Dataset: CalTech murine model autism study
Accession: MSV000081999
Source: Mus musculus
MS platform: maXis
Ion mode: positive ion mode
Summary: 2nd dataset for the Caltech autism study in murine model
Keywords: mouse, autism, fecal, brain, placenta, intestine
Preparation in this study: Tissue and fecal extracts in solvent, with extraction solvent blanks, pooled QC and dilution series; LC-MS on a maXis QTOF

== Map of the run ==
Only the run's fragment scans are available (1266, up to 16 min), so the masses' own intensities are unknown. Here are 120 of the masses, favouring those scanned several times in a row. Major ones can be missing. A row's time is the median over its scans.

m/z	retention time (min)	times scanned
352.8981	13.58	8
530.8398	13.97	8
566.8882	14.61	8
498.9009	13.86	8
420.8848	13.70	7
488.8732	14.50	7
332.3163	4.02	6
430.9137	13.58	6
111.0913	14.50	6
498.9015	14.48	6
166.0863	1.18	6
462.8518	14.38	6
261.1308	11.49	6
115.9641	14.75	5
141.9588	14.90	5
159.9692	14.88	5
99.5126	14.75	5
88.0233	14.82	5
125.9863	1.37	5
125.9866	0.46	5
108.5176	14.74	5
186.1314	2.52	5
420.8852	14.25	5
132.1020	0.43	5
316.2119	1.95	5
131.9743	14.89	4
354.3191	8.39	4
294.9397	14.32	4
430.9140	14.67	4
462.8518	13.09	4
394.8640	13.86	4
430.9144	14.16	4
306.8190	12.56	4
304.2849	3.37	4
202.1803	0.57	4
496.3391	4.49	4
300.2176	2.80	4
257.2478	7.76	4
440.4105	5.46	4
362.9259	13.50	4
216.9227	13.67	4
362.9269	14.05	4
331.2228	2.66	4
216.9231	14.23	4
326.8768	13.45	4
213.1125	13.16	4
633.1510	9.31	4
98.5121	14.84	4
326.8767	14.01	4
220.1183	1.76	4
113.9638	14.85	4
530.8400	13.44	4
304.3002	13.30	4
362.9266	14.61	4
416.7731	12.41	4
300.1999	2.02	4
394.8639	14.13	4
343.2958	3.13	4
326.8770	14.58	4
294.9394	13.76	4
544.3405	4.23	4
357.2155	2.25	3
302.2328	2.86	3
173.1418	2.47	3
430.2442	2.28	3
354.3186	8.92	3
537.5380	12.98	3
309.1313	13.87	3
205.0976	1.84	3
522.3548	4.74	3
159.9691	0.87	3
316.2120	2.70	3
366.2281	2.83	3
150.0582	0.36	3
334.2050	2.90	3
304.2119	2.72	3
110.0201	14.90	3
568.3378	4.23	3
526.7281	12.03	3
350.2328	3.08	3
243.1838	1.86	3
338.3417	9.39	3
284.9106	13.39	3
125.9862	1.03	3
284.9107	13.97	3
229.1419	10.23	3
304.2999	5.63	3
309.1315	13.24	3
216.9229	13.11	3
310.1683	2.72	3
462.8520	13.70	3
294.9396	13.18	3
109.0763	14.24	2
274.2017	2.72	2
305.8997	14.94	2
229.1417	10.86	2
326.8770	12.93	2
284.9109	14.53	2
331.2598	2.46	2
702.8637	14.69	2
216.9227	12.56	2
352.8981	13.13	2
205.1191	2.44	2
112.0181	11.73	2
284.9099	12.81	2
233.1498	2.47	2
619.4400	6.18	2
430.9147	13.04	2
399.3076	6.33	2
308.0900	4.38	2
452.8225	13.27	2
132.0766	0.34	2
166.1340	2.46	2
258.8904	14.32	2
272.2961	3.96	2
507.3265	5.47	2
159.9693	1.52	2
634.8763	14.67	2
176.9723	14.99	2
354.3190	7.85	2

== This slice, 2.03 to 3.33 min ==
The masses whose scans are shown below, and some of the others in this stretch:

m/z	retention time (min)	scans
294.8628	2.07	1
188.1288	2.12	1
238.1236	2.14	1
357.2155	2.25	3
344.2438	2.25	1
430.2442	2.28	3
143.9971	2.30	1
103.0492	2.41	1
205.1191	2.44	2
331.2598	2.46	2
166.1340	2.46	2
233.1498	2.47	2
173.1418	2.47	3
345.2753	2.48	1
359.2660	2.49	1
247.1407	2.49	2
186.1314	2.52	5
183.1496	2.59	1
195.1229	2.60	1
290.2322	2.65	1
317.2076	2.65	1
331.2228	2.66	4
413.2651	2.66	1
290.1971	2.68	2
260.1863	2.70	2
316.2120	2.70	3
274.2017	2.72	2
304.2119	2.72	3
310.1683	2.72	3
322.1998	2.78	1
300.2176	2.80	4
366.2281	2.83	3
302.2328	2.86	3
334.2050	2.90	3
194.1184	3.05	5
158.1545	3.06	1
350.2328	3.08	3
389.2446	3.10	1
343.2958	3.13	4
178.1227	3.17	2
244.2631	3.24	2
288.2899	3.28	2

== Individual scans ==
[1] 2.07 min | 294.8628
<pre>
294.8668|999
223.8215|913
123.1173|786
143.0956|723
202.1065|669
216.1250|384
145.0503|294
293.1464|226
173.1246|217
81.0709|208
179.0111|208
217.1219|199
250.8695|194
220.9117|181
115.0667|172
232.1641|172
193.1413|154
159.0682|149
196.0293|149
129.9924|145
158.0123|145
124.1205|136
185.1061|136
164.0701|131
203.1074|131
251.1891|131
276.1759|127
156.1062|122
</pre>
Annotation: Unknown.

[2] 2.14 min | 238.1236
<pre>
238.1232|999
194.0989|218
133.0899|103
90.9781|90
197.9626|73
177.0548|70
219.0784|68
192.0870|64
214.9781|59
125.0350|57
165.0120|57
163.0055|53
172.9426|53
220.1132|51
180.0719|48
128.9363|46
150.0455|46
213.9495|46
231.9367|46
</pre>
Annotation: Best ion formula, uncertain: C16H16NO+. This scan alone may not settle the call.

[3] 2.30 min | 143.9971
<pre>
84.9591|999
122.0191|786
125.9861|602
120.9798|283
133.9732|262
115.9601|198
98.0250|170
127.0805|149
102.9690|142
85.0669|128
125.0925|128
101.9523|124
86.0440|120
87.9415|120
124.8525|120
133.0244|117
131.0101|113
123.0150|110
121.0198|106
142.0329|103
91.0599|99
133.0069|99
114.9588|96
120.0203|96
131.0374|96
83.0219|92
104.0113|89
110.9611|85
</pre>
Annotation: Neutral losses: H2O to 125.9861.

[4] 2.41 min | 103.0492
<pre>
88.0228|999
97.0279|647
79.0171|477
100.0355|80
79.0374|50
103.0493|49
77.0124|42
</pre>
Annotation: Best ion formula, uncertain: C3H7N2O2+. This scan alone may not settle the call. Much of the strong signal is not assigned to this ion.

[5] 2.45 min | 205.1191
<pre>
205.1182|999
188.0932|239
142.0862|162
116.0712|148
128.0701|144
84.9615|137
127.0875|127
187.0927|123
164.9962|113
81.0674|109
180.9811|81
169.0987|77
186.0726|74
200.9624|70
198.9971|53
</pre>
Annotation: The ion is C8H17N2O4+. This scan alone may not settle the call.

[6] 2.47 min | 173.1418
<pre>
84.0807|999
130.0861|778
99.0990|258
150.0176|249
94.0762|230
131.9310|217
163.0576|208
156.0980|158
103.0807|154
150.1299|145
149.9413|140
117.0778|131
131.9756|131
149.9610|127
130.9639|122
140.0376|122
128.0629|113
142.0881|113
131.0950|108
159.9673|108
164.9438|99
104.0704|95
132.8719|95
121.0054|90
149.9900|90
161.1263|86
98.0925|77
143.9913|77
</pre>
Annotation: Neutral losses: C3H6 to 131.0950.

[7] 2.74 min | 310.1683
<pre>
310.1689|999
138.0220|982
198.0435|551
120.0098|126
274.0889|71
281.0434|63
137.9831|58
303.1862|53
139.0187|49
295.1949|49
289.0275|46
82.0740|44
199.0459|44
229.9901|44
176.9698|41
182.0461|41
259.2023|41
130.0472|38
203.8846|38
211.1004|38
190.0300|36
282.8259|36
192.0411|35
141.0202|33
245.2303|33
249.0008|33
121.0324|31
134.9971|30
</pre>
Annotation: Formula candidates: C13H28NO5S+ 0.18; C16H25ClN3O+ 0.08.

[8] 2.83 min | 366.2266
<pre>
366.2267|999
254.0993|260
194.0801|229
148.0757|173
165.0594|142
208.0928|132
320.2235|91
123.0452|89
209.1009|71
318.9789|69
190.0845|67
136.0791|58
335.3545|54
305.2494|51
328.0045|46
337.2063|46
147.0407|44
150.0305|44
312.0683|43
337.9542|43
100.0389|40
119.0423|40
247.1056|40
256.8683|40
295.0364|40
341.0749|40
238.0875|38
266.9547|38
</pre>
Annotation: Ion C20H32NO5+, likely [M+H]+ of C20H31NO5; structure open.

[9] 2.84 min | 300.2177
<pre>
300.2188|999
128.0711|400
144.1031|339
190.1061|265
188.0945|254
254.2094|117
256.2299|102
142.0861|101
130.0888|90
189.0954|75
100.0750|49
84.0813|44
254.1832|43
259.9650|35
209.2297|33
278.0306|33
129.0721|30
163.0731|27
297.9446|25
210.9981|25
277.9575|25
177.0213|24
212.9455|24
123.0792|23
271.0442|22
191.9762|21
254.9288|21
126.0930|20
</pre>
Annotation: Ion C16H30NO4+, likely [M+H]+ of C16H29NO4; structure open. This scan alone may not settle the call.
Peak formulas, by exact mass:
m/z 84.0813 C5H10N+
m/z 100.0750 C5H10NO+
m/z 123.0792 C8H11O+
m/z 128.0711 C6H10NO2+
m/z 142.0861 C7H12NO2+
m/z 190.1061 C8H16NO4+
m/z 254.2094 C15H28NO2+
m/z 300.2188 precursor
Structure candidates for C16H29NO4 [M+H]+, most likely first:
4-(2-ethylhexoxy)-4-oxo-2-pyrrolidin-1-ylbutanoic acid, CCCCC(CC)COC(=O)CC(C(=O)O)N1CCCC1, p=0.20
CCCCC(CC)COC(=O)CCN1CCCC1C(=O)O (in silico), p=0.07
none of these, p=0.73

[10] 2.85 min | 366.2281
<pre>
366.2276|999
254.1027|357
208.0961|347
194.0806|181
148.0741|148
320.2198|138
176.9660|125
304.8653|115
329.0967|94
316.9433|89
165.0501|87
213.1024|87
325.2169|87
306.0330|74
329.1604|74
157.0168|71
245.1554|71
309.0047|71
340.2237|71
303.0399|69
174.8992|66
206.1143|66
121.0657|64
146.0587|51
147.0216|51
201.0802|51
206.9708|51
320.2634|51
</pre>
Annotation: Best ion formula, uncertain: C20H32NO5+.

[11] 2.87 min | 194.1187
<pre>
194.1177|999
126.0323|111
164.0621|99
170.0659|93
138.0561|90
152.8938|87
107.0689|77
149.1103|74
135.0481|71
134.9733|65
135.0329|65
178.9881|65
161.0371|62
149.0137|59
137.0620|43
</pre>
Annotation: Best ion formula, uncertain: C11H16NO2+. This scan alone may not settle the call.

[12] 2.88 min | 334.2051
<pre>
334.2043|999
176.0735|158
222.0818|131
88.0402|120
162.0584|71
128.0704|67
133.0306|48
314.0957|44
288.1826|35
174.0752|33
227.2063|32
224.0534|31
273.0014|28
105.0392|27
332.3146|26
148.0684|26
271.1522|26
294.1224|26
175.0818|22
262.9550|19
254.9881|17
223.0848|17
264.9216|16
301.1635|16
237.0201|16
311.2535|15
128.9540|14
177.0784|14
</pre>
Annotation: The ion is C16H32NO4S+. This scan alone may not settle the call.

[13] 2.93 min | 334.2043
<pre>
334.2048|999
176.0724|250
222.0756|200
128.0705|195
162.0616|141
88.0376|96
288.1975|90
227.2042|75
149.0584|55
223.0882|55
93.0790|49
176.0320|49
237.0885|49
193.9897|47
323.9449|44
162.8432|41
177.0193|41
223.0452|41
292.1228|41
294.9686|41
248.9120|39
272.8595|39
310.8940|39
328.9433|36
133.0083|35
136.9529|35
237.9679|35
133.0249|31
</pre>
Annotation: The ion is C16H32NO4S+. This scan alone may not settle the call.

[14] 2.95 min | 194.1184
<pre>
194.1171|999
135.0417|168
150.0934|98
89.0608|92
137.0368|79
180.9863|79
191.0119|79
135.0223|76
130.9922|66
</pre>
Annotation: Best ion formula, uncertain: C11H16NO2+. This scan alone may not settle the call.

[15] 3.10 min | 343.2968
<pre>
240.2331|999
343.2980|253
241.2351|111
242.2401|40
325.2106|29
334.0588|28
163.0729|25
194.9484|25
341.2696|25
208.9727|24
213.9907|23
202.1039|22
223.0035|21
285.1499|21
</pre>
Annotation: The ion is C19H39N2O3+. This scan alone may not settle the call.
Peak formulas, by exact mass:
m/z 240.2331 C15H30NO+
m/z 343.2980 precursor

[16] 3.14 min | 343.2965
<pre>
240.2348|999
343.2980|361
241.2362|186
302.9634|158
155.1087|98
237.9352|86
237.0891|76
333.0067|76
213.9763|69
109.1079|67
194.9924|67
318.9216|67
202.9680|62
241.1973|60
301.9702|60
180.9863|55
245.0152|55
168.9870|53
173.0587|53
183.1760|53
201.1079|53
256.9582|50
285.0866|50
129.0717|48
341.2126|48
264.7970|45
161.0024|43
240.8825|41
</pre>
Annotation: Best ion formula, uncertain: C19H39N2O3+. Much of the strong signal is not assigned to this ion.

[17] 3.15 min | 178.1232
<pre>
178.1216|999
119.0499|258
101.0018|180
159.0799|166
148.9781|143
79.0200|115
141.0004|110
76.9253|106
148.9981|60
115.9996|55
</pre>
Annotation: The ion is C11H16NO+. This scan alone may not settle the call.

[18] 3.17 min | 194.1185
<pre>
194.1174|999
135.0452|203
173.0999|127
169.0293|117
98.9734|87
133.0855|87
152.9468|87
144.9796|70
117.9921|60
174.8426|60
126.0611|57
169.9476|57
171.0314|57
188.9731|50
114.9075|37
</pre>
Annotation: Best ion formula, uncertain: C11H16NO2+. This scan alone may not settle the call.

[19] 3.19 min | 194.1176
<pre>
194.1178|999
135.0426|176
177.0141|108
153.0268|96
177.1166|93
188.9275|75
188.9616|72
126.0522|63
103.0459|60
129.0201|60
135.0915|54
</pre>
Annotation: Best ion formula, uncertain: C11H16NO2+.

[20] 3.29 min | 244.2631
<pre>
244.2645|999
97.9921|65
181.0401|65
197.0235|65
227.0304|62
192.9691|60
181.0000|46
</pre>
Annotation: Best ion formula, uncertain: C15H34NO+.

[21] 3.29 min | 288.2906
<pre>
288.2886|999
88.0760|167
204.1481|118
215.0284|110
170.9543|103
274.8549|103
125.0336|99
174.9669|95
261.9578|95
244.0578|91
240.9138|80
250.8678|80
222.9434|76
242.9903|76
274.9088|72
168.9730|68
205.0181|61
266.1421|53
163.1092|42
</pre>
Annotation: The ion is C17H38NO2+. This scan alone may not settle the call.

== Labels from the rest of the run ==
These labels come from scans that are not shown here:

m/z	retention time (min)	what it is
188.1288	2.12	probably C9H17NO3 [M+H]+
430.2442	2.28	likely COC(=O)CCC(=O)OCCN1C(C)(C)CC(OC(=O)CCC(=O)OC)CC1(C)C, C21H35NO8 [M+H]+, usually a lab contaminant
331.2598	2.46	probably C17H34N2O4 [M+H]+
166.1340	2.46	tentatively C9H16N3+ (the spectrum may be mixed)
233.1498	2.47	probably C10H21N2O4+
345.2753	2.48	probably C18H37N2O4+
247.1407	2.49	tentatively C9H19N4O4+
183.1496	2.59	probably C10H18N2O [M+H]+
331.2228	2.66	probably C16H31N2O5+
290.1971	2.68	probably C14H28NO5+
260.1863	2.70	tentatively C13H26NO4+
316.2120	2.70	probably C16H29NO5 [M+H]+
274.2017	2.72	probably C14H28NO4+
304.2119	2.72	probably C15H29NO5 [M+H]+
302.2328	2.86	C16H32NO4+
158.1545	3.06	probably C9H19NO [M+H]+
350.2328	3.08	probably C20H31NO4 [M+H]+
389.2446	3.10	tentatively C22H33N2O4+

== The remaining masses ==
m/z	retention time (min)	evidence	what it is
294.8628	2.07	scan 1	unknown
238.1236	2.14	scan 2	tentatively C16H16NO+
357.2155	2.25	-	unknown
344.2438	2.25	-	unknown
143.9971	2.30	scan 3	unknown
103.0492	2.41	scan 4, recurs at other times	tentatively C3H7N2O2+ (the spectrum may be mixed) (perhaps background, or a peak's tail)
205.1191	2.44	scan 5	probably C8H17N2O4+
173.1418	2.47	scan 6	unknown
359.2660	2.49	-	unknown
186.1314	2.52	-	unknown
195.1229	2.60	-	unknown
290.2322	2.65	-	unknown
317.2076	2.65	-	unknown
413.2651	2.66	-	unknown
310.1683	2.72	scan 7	unknown
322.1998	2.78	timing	probably [M+Na]+ of the molecule that gives 300.2176 (C16H29NO4)
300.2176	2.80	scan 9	probably C16H29NO4 [M+H]+
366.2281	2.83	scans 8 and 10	probably C20H31NO5 [M+H]+
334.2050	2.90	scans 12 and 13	probably C16H32NO4S+
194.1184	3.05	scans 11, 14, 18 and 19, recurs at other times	tentatively C11H16NO2+ (perhaps background, or a peak's tail)
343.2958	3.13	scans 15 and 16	probably C19H39N2O3+
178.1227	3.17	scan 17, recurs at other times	probably C11H16NO+ (perhaps background, or a peak's tail)
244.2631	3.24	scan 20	tentatively C15H34NO+
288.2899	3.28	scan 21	probably C17H38NO2+

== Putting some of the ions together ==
- At 2.80 min, 2 masses probably come from one molecule, C16H29NO4: 300.2176 [M+H]+ and 322.1998 [M+Na]+.